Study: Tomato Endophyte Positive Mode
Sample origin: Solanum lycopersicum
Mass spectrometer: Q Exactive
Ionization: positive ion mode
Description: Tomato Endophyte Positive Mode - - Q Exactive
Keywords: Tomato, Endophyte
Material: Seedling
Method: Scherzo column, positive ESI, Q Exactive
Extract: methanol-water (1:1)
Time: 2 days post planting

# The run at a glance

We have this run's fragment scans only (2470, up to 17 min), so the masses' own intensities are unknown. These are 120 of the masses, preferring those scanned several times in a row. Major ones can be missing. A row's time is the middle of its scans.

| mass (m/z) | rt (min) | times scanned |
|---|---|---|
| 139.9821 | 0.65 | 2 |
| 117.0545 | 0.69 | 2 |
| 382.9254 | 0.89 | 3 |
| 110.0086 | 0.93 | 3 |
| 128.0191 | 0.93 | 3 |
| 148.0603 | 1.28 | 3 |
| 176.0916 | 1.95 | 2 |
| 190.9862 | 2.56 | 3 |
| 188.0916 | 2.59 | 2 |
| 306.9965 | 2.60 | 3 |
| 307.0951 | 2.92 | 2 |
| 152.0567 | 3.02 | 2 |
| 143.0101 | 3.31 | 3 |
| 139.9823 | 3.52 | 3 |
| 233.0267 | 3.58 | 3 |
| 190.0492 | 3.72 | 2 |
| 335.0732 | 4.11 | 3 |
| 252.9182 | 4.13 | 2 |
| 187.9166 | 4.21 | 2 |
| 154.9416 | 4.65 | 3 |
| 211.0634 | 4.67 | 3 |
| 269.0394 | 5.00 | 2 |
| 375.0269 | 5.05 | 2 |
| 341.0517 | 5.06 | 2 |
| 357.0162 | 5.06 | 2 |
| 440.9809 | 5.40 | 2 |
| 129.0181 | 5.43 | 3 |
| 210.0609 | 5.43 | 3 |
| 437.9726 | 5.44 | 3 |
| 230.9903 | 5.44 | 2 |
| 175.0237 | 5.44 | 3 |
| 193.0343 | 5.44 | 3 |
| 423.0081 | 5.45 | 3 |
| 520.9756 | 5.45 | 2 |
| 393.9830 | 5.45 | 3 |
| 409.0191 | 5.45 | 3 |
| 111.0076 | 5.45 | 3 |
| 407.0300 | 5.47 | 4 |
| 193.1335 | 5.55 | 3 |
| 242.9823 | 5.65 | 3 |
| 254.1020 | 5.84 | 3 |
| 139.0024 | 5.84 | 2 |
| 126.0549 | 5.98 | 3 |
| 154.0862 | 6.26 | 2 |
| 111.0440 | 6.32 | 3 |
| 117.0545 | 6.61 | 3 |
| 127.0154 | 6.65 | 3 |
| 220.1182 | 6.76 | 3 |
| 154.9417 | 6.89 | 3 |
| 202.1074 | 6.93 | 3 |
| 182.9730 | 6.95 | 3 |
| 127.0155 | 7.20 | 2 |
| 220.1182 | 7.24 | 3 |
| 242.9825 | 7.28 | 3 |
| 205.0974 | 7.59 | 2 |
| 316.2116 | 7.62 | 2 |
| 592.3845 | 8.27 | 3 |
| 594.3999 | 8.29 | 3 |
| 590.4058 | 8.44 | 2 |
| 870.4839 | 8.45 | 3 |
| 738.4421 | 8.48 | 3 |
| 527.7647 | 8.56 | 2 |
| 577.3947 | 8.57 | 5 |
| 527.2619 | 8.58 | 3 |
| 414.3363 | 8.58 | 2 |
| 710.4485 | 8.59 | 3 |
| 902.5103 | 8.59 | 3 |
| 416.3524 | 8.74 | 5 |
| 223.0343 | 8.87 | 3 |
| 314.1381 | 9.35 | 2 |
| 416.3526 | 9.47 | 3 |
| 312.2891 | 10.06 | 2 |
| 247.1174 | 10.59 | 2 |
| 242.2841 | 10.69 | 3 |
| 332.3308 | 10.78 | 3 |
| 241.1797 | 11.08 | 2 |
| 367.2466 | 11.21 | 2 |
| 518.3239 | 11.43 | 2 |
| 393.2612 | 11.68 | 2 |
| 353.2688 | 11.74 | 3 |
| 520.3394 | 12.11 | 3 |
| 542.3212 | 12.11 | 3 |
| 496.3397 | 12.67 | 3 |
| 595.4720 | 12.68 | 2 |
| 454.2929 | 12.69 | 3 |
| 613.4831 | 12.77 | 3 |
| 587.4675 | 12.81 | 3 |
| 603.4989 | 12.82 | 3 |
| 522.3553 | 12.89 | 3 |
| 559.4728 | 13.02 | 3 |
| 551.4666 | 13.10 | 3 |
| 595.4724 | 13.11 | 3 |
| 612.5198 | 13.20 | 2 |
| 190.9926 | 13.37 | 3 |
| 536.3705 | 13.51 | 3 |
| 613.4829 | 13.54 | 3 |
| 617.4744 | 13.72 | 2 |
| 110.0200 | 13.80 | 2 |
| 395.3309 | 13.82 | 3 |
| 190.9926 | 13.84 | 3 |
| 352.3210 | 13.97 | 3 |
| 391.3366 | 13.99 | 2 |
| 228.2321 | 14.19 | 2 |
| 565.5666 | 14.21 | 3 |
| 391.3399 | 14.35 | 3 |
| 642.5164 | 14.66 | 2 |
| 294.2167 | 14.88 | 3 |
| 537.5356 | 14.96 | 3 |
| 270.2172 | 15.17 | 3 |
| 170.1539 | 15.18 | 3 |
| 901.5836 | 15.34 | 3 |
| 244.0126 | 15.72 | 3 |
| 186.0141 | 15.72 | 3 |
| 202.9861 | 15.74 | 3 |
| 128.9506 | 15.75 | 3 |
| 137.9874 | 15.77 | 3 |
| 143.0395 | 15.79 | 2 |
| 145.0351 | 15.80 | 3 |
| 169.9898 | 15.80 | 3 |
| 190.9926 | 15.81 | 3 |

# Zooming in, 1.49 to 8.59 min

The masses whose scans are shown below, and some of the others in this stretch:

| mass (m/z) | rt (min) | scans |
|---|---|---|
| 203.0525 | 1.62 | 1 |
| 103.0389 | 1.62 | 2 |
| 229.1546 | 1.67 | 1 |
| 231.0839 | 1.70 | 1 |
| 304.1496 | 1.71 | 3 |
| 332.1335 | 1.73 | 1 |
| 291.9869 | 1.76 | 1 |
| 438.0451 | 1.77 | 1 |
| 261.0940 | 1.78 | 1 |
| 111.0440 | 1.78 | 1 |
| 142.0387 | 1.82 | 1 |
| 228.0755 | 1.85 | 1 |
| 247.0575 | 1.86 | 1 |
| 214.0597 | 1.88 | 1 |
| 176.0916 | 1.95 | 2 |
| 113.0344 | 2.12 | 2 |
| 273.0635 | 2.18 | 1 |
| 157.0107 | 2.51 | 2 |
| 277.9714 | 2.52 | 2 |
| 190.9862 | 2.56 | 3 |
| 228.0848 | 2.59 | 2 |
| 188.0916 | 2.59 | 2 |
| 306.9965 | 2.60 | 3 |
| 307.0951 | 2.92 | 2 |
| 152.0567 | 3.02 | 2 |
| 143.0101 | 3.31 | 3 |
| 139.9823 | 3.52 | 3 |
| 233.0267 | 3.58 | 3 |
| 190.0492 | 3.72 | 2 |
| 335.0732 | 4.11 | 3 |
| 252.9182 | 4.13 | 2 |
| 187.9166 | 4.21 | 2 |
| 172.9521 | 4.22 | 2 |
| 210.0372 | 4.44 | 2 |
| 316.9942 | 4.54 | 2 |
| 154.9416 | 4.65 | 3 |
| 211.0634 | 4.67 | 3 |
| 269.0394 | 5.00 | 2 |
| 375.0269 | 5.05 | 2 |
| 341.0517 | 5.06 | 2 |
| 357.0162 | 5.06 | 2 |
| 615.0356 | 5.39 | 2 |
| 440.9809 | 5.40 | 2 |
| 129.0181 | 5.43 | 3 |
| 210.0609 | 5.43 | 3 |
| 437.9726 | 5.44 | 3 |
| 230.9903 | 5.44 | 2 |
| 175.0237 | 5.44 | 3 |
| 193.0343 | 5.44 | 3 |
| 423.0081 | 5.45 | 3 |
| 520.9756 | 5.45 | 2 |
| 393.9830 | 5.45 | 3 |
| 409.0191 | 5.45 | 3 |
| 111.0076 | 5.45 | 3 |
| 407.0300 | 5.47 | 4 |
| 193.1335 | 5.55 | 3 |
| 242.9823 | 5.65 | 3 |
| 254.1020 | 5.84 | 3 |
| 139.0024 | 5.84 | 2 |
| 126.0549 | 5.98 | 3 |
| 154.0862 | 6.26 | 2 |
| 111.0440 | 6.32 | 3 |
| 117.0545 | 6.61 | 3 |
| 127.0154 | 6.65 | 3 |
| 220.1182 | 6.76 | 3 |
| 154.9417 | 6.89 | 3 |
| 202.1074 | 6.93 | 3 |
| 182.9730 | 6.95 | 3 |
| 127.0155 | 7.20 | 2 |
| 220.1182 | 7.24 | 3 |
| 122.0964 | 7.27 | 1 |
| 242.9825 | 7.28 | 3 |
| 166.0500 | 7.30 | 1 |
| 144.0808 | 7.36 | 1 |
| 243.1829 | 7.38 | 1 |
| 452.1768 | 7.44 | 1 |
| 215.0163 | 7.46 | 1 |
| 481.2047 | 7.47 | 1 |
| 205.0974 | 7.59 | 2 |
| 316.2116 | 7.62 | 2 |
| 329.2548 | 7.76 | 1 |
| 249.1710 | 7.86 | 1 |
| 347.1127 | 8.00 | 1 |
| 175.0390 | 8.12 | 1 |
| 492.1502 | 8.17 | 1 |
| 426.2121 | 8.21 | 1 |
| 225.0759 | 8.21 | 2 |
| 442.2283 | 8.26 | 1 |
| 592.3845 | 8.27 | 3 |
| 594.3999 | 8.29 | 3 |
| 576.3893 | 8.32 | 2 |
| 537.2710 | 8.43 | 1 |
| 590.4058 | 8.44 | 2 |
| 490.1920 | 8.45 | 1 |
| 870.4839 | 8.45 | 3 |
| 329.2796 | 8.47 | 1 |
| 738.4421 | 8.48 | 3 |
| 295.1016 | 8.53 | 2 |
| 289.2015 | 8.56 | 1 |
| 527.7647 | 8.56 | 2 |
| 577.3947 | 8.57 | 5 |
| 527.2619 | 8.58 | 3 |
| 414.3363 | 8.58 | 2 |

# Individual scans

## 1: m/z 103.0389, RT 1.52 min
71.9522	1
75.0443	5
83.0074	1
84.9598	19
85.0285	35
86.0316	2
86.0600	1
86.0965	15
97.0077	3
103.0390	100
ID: Losses from the precursor: H2O to 85.0285, CO to 75.0443. Fragments with one fitting formula: 85.0285 C4H5O2+, 75.0443 C3H7O2+.

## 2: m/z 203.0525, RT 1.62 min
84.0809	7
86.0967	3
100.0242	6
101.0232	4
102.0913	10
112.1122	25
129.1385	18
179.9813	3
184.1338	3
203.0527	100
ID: No confident match or formula.

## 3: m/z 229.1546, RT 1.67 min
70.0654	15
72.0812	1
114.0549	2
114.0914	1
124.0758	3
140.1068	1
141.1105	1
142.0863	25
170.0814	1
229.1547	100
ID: Tentatively Tmap, CC(C(=O)N1CCCC1C(=O)[O-])[N+](C)(C)C (C11H21N2O3, [M]+). Estimated probability 0.68.
Peak assignments:
  70.0654 C4H8N+
  72.0812 C4H10N+
  114.0549 C5H8NO2+
  114.0914 C6H12NO+
  124.0758 C7H10NO+
  140.1068 C8H14NO+ (loss of C3H7NO2)
  142.0863 C7H12NO2+ (loss of C4H9NO)
  170.0814 C8H12NO3+ (loss of C3H9N)
  229.1547 precursor
Possible structures for C11H20N2O3 [M]+ (probability):
  Tmap, CC(C(=O)N1CCCC1C(=O)[O-])[N+](C)(C)C, p=68%
  other, p=32%

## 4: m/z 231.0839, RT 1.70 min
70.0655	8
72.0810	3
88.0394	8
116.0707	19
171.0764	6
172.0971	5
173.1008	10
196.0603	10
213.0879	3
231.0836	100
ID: Fragments with one fitting formula: 171.0764 C7H11N2O3+, 88.0394 C3H6NO2+, 72.0810 C4H10N+, 70.0655 C4H8N+. Possible markers: 70.0655 (proline immonium).

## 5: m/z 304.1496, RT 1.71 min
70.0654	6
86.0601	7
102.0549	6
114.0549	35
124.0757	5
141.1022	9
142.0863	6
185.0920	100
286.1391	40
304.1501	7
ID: [M+H]+ of C12H21N3O6, probably Nicotianamine, NC(CCNC(CCN1CCC1C(=O)O)C(=O)O)C(=O)O. Estimated probability 0.75. Class: Carboxylic acids and derivatives.
Peak assignments:
  70.0654 C4H8N+
  86.0601 C4H8NO+
  102.0549 C4H8NO2+
  114.0549 C5H8NO2+ (*CN1CCC1C(=O)O)
  124.0757 C7H10NO+
  141.1022 C7H13N2O+
  142.0863 C7H12NO2+
  185.0920 C8H13N2O3+
  286.1391 C12H20N3O5+ (loss of H2O)
  304.1501 precursor
Possible structures for C12H21N3O6 [M+H]+ (probability):
  Nicotianamine, NC(CCNC(CCN1CCC1C(=O)O)C(=O)O)C(=O)O, p=75%
  other, p=25%

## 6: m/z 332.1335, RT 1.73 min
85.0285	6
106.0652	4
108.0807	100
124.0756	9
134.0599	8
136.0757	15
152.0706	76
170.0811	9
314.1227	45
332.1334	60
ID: Tentatively Pyridoxine + O-Hex, Cc1ncc(COC2OC(CO)C(O)C(O)C2O)c(CO)c1O or a related isomer (C14H21NO8, [M+H]+). Estimated probability 0.68.
Peak assignments:
  85.0285 C4H5O2+
  108.0807 C7H10N+
  124.0756 C7H10NO+
  134.0599 C8H8NO+
  136.0757 C8H10NO+
  152.0706 C8H10NO2+
  170.0811 C8H12NO3+
  314.1227 C14H20NO7+ (loss of H2O)
  332.1334 precursor
Possible structures for C14H21NO8 [M+H]+ (probability):
  Pyridoxine + O-Hex, Cc1ncc(COC2OC(CO)C(O)C(O)C2O)c(CO)c1O, p=24%
  Cc1ncc(COCC2OC(O)C(O)C(O)C2O)c(CO)c1O, p=6%
  Cc1ncc(COC2(CO)OC(CO)C(O)C2O)c(CO)c1O, p=4%
  other, p=66%

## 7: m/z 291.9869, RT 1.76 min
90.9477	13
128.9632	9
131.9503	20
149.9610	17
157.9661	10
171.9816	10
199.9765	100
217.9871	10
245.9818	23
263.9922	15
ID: Likely inorganic or metal-containing ion. Estimated probability 0.80.

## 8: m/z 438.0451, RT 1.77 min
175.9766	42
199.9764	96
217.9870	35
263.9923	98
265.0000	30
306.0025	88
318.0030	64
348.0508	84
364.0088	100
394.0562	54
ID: Reads as iron adduct ion (FeC14H22O12+). Estimated probability 0.84.

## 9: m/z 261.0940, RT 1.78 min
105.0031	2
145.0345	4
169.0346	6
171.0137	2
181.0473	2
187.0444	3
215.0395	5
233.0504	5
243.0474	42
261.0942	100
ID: Best ion formula, uncertain: C9H18NaO7+. This ion alone may not settle the call.

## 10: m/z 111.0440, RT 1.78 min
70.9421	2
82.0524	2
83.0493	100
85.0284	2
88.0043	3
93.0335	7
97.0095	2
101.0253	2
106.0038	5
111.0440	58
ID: C6H7O2+; most likely C6H6O2 as [M+H]+. No structure assigned. Estimated probability 0.82.
Peak assignments:
  83.0493 C5H7O+ (loss of CO)
  93.0335 C6H5O+ (loss of H2O)
  111.0440 precursor
Possible structures for C6H6O2 [M+H]+ (probability):
  Hydroquinone, Oc1ccc(O)cc1, p=9%
  Resorcinol, Oc1cccc(O)c1, p=6%
  Catechol, Oc1ccccc1O, p=6%
  5-Methylfurfural, Cc1ccc(C=O)o1, p=4%
  other, p=75%

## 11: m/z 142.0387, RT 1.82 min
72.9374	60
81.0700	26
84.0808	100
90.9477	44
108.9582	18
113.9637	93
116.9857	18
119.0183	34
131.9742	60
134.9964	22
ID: Unassigned.

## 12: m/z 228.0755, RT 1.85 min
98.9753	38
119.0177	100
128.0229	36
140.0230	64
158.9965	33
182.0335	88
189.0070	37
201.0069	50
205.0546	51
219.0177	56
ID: Reads as calcium adduct ion (CaC6H17N2O3Na+). Estimated probability 0.52.

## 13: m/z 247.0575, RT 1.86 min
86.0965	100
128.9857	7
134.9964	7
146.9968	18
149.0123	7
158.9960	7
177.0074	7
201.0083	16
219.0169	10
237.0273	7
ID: Fragments with one fitting formula: 86.0965 C5H12N+. Possible markers: 86.0965 (leucine or isoleucine immonium).

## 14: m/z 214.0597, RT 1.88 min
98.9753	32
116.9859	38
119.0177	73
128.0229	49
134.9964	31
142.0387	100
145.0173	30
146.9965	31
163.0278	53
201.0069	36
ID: Not annotated.

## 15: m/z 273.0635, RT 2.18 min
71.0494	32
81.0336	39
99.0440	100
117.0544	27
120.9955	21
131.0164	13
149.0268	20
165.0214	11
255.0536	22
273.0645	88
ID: C8H17O8S+; most likely C8H16O8S as [M+H]+. No structure assigned. Estimated probability 0.94. Class: Organooxygen compounds.
Peak assignments:
  71.0494 C4H7O+
  81.0336 C5H5O+
  99.0440 C5H7O2+
  117.0544 C5H9O3+
  120.9955 C3H5O3S+
  131.0164 C5H7O2S+
  149.0268 C5H9O3S+
  165.0214 C5H9O4S+
  255.0536 C8H15O7S+ (loss of H2O)
  273.0645 precursor
Possible structures for C8H16O8S [M+H]+ (probability):
  O=C(O)C(O)CS(=O)CC(O)C(O)C(O)CO (in silico), p=17%
  other, p=83%

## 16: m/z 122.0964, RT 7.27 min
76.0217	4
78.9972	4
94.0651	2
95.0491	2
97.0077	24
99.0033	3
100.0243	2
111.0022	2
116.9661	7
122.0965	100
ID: Composition C8H12N+; not identified further.

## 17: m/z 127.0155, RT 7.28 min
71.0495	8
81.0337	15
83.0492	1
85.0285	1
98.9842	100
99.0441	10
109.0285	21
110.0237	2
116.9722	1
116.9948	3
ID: [M+H]+ of C2H7O4P, probably Ethyl dihydrogen phosphate, CCOP(=O)(O)O. Estimated probability 0.79.
Peak assignments:
  98.9842 H4O4P+ (loss of C2H4)
Possible structures for C2H7O4P [M+H]+ (probability):
  Ethyl dihydrogen phosphate, CCOP(=O)(O)O, p=79%
  other, p=21%

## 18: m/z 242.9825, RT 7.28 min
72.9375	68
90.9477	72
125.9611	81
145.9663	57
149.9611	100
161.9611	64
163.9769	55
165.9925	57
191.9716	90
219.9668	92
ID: Likely inorganic or metal-containing ion. Estimated probability 0.80.

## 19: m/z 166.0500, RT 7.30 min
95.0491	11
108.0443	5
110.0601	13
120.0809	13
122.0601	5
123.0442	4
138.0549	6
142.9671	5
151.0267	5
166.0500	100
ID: C8H8NO3+; most likely C8H7NO3 as [M+H]+. No structure assigned. Estimated probability 0.88.
Peak assignments:
  95.0491 C6H7O+ (loss of C2HNO2)
  108.0443 C6H6NO+ (loss of C2H2O2)
  110.0601 C6H8NO+ (loss of C2O2)
  122.0601 C7H8NO+ (loss of CO2)
  123.0442 C7H7O2+ (loss of HNCO)
  138.0549 C7H8NO2+ (loss of CO)
  151.0267 C7H5NO3+•
  166.0500 precursor
Possible structures for C8H7NO3 [M+H]+ (probability):
  Coixol, COc1ccc2nc(O)oc2c1, p=46%
  5-methoxy-3H-1,3-benzoxazol-2-one, COc1ccc2oc(=O)[nH]c2c1, p=11%
  other, p=43%

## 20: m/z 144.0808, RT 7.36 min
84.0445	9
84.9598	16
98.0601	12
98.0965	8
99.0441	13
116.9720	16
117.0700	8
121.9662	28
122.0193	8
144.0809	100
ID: Best ion formula, uncertain: C10H10N+.

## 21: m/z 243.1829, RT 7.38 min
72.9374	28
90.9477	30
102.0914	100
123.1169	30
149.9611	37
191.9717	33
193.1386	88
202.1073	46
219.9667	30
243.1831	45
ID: Fragments with one fitting formula: 123.1169 C9H15+, 102.0914 C5H12NO+.

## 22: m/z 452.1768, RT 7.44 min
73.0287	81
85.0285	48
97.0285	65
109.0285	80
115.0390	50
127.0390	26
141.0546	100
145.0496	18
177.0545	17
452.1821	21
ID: Composition C18H30NO12+; not identified further. Estimated probability 1.00. Class: Organooxygen compounds.
Peak assignments:
  73.0287 C3H5O2+
  85.0285 C4H5O2+
  97.0285 C5H5O2+
  109.0285 C6H5O2+
  115.0390 C5H7O3+
  127.0390 C6H7O3+
  141.0546 C7H9O3+
  145.0496 C6H9O4+
  177.0545 C10H9O3+

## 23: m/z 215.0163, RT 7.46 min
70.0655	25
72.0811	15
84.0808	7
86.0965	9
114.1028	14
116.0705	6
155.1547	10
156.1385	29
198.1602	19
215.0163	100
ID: Likely inorganic or metal-containing ion. A better scan would help confirm this. Estimated probability 0.78.

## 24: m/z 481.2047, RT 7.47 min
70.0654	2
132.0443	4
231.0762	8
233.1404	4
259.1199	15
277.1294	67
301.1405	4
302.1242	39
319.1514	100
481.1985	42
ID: Losses from the precursor: C6H10O5 to 319.1514. Ranked ion formulas (unconfirmed): C19H33N2O12+, score 0.10.

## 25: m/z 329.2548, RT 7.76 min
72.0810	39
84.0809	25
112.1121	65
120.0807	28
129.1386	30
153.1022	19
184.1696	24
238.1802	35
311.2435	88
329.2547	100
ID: Best ion formula, uncertain: C16H33N4O3+. Estimated probability 0.89.
Peak assignments:
  72.0810 C4H10N+
  84.0809 C5H10N+
  112.1121 C7H14N+
  120.0807 C8H10N+
  129.1386 C7H17N2+
  153.1022 C8H13N2O+
  184.1696 C11H22NO+
  238.1802 C14H24NO2+ (loss of C2H9N3O)
  311.2435 C16H31N4O2+ (loss of H2O)
  329.2547 precursor

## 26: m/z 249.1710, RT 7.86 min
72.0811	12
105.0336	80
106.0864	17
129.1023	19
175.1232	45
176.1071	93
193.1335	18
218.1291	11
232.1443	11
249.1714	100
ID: C13H21N4O+; most likely C13H20N4O as [M+H]+. No structure assigned. Estimated probability 0.94. Class: Benzene and substituted derivatives.
Peak assignments:
  72.0811 C4H10N+
  105.0336 C7H5O+
  129.1023 C6H13N2O+
  175.1232 C11H15N2+ (loss of C2H6N2O)
  176.1071 C11H14NO+ (loss of C2H7N3)
  193.1335 C11H17N2O+ (loss of C2H4N2)
  218.1291 C12H16N3O+ (loss of CH5N)
  232.1443 C13H18N3O+ (loss of NH3)
  249.1714 precursor

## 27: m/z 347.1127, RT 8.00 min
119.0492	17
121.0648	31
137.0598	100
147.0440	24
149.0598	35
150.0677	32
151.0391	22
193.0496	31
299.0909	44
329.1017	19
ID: Level 3: related to the [M+H-H2O]+ ion of methyl 4-[1,3-dihydroxy-1-(4-hydroxy-3-methoxyphenyl)propan-2-yl]oxy-3-methoxybenzoate, COC(=O)c1ccc(OC(CO)C(O)c2ccc(O)c(OC)c2)c(OC)c1, with -CH2 (-14.0157 Da). That gives C18H19O7+. The link is tentative.
Peak assignments:
  119.0492 C8H7O+
  121.0648 C8H9O+
  137.0598 C8H9O2+
  147.0440 C9H7O2+
  149.0598 C9H9O2+
  150.0677 C9H10O2+•
  151.0391 C8H7O3+
  193.0496 C10H9O4+
  299.0909 C17H15O5+ (loss of CH4O2)
  329.1017 C18H17O6+ (loss of H2O)

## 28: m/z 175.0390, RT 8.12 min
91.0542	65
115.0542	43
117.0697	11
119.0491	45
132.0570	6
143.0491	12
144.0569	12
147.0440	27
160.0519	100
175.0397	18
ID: Composition C10H7O3+; not identified further. Possibly formed in the source. Estimated probability 0.99.
Peak assignments:
  91.0542 C7H7+ (loss of C3O3)
  119.0491 C8H7O+ (loss of C2O2)
  147.0440 C9H7O2+ (loss of CO)
  175.0397 precursor

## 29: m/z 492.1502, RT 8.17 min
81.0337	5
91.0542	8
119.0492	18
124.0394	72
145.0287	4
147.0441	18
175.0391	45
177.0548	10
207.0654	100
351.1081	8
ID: C23H26NO11+; most likely C23H25NO11 as [M+H]+. No structure assigned. Estimated probability 0.96. Class: Cinnamic acids and derivatives.
Peak assignments:
  81.0337 C5H5O+
  91.0542 C7H7+
  119.0492 C8H7O+
  124.0394 C6H6NO2+
  145.0287 C9H5O2+
  147.0441 C9H7O2+
  175.0391 C10H7O3+
  177.0548 C10H9O3+
  207.0654 C11H11O4+
  351.1081 C17H19O8+
Possible structures for C23H25NO11 [M+H]+ (probability):
  COc1cc(C=CC(=O)OCC2OC(OC(=O)c3cccnc3)C(O)C(O)C2O)cc(OC)c1O (in silico), p=21%
  other, p=79%

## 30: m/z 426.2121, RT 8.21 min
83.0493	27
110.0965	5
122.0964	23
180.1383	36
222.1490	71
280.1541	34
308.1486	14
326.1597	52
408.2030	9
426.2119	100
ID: C21H32NO8+; most likely C21H31NO8 as [M+H]+. No structure assigned. Estimated probability 0.87.
Peak assignments:
  83.0493 C5H7O+
  110.0965 C7H12N+
  122.0964 C8H12N+
  180.1383 C11H18NO+
  222.1490 C13H20NO2+
  280.1541 C15H22NO4+
  308.1486 C16H22NO5+
  326.1597 C16H24NO6+
  408.2030 C21H30NO7+ (loss of H2O)
  426.2119 precursor

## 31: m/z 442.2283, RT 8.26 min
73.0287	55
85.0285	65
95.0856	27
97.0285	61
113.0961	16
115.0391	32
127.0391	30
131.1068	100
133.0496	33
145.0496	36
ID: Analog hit: 3-Hexenylvicianoside | CCC=CCCOC1OC(COC2OCC(O)C(O)C2O)C(O)C(O)C1O | [M+NH4]+ | delta +30.0106 | +CH2O. Ion C18H36NO11+, neutral C18H32O11. The formula is firmer than the structure.
Peak assignments:
  73.0287 C3H5O2+
  85.0285 C4H5O2+
  97.0285 C5H5O2+
  113.0961 C7H13O+
  115.0391 C5H7O3+
  127.0391 C6H7O3+
  131.1068 C7H15O2+
  133.0496 C5H9O4+
  145.0496 C6H9O4+

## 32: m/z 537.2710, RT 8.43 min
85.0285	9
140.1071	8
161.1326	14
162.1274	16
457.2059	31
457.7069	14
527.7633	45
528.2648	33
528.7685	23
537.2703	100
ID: Fragments with one fitting formula: 162.1274 C11H16N+, 161.1326 C12H17+, 140.1071 C8H14NO+, 85.0285 C4H5O2+.

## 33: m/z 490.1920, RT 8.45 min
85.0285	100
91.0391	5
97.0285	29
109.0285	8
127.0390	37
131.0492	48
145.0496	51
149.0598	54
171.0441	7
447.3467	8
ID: Level 3: related to the [M+NH4]+ ion of a known compound, C=CCc1ccc(OC2OC(COC3OC(CO)C(O)C(O)C3O)C(O)C(O)C2O)c(O)c1, with -H2 (-2.0157 Da). That gives C21H28O12 ([M+NH4]+). The scaffold is a hypothesis.
Peak assignments:
  85.0285 C4H5O2+
  91.0391 C3H7O3+
  97.0285 C5H5O2+
  109.0285 C6H5O2+
  127.0390 C6H7O3+
  131.0492 C9H7O+
  145.0496 C6H9O4+
  149.0598 C9H9O2+

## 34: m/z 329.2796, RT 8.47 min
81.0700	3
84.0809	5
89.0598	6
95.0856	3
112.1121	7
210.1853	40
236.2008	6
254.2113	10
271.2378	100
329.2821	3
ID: Composition C18H37N2O3+; not identified further. Estimated probability 0.96.
Peak assignments:
  84.0809 C5H10N+
  112.1121 C7H14N+
  210.1853 C13H24NO+
  236.2008 C15H26NO+
  254.2113 C15H28NO2+ (loss of C3H9NO)
  271.2378 C15H31N2O2+ (loss of C3H6O)
  329.2821 precursor

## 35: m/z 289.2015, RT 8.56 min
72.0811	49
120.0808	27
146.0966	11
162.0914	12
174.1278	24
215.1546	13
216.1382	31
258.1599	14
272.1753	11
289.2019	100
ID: Ion C16H25N4O+; neutral C16H24N4O, RDBE 7; structure open.
Peak assignments:
  72.0811 C4H10N+
  120.0808 C8H10N+
  146.0966 C10H12N+
  162.0914 C10H12NO+
  174.1278 C12H16N+
  215.1546 C14H19N2+ (loss of C2H6N2O)
  216.1382 C14H18NO+ (loss of C2H7N3)
  258.1599 C15H20N3O+ (loss of CH5N)
  272.1753 C16H22N3O+ (loss of NH3)
  289.2019 precursor

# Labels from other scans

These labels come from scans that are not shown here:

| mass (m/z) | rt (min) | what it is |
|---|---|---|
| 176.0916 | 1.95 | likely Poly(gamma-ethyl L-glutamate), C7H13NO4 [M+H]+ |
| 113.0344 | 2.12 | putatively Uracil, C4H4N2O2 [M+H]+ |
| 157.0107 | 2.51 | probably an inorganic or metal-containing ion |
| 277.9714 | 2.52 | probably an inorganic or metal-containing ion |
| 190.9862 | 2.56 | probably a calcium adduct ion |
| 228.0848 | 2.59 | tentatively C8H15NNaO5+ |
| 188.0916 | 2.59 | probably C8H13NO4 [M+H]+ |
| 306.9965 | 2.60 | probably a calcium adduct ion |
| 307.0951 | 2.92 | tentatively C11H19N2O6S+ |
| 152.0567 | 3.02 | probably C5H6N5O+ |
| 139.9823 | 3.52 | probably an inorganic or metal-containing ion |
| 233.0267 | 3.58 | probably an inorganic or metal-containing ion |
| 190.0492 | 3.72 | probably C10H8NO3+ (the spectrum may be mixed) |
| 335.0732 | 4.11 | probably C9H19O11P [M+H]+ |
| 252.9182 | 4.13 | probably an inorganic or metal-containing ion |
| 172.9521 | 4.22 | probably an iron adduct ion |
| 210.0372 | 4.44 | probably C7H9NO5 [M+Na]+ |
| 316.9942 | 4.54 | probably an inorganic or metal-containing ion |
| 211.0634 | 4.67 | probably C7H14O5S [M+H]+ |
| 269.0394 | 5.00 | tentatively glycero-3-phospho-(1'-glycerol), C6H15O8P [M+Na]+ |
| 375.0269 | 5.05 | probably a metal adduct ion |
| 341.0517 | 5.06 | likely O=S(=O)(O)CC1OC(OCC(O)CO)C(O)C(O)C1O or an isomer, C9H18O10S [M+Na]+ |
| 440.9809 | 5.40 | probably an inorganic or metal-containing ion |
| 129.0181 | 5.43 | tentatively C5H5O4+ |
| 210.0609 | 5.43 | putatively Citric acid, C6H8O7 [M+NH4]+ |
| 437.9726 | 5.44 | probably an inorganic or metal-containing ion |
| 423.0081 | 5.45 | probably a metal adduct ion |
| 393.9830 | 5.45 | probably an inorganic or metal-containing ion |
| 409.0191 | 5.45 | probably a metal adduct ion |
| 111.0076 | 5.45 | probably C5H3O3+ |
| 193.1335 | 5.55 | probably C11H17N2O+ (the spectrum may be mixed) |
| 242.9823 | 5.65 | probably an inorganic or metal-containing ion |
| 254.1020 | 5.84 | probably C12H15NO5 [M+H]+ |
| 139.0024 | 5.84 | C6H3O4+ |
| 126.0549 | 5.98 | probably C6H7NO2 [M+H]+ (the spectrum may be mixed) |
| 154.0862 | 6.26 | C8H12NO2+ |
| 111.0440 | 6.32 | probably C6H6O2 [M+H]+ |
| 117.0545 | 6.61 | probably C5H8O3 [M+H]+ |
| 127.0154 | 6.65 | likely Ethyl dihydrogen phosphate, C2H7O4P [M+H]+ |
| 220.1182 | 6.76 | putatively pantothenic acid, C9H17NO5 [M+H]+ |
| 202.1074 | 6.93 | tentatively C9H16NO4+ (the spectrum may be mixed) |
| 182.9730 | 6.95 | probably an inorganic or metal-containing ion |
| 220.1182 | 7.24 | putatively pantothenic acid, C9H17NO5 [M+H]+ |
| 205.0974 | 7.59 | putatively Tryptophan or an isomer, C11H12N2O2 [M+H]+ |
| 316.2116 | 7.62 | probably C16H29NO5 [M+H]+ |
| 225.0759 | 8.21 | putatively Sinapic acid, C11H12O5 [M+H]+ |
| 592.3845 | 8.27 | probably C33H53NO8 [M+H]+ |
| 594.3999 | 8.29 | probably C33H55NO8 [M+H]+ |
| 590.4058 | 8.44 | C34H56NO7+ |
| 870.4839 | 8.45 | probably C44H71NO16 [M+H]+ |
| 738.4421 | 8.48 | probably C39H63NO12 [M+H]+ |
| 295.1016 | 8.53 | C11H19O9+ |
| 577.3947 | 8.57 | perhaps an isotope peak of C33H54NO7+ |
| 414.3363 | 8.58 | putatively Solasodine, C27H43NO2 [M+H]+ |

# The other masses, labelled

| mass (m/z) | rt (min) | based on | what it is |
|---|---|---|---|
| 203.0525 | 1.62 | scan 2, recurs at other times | unknown (perhaps background, or a peak's tail) |
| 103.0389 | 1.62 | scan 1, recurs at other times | unknown (perhaps background, or a peak's tail) |
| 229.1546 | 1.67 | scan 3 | tentatively Tmap, C11H21N2O3 [M]+ |
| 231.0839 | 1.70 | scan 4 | unknown |
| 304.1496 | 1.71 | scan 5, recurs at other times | likely Nicotianamine, C12H21N3O6 [M+H]+ (perhaps background, or a peak's tail) |
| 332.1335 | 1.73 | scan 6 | tentatively Pyridoxine + O-Hex or an isomer, C14H21NO8 [M+H]+ |
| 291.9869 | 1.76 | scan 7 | probably an inorganic or metal-containing ion |
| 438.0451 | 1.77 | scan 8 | probably an iron adduct ion |
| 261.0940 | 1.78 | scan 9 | tentatively C9H18NaO7+ |
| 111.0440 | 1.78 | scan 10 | probably C6H6O2 [M+H]+ |
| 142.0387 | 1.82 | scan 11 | unknown |
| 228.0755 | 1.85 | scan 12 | probably a calcium adduct ion |
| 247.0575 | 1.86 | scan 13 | unknown |
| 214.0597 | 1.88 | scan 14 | unknown |
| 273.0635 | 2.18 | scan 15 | probably C8H16O8S [M+H]+ |
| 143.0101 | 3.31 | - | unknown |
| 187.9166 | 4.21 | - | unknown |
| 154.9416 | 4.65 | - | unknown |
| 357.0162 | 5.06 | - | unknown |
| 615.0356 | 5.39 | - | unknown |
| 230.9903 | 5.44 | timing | probably [M+K]+ of the molecule that gives 210.0609 (putatively Citric acid) |
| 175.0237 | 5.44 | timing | probably [M+H-H2O]+ of the molecule that gives 210.0609 (putatively Citric acid) |
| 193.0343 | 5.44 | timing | probably [M+H]+ of the molecule that gives 210.0609 (putatively Citric acid) |
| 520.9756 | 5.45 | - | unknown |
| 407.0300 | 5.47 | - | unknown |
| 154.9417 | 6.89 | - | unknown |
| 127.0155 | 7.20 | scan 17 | likely Ethyl dihydrogen phosphate, C2H7O4P [M+H]+ |
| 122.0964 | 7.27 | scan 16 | probably C8H12N+ |
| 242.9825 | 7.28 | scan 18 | probably an inorganic or metal-containing ion |
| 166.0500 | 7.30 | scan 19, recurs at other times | probably C8H7NO3 [M+H]+ (perhaps background, or a peak's tail) |
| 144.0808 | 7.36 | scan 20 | tentatively C10H10N+ |
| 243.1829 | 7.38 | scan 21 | unknown |
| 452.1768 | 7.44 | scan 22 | C18H30NO12+ |
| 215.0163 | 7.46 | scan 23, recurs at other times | probably an inorganic or metal-containing ion (perhaps background, or a peak's tail) |
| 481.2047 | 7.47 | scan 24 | unknown |
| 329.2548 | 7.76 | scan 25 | tentatively C16H33N4O3+ |
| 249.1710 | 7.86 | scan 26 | probably C13H20N4O [M+H]+ |
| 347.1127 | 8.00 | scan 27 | C18H19O7+ |
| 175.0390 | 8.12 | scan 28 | C10H7O3+ |
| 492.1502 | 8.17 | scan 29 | probably C23H25NO11 [M+H]+ |
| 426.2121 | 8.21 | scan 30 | probably C21H31NO8 [M+H]+ |
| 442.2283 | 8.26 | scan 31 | probably C18H32O11 [M+NH4]+ |
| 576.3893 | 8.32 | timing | probably [M+H-H2O]+ of the molecule that gives 594.3999 (C33H55NO8) |
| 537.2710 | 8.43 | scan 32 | unknown |
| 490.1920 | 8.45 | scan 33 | probably C21H28O12 [M+NH4]+ |
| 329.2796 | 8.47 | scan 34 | C18H37N2O3+ |
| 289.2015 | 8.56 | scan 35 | C16H25N4O+ |
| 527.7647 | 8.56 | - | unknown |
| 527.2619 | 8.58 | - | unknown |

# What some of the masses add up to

- At 5.43 min, 4 masses probably come from one molecule, putatively Citric acid (C6H8O7): 210.0609 [M+NH4]+, 193.0343 [M+H]+, 230.9903 [M+K]+ and 175.0237 [M+H-H2O]+.
- At 8.29 min, 2 masses probably come from one molecule, C33H55NO8: 594.3999 [M+H]+ and 576.3893 [M+H-H2O]+.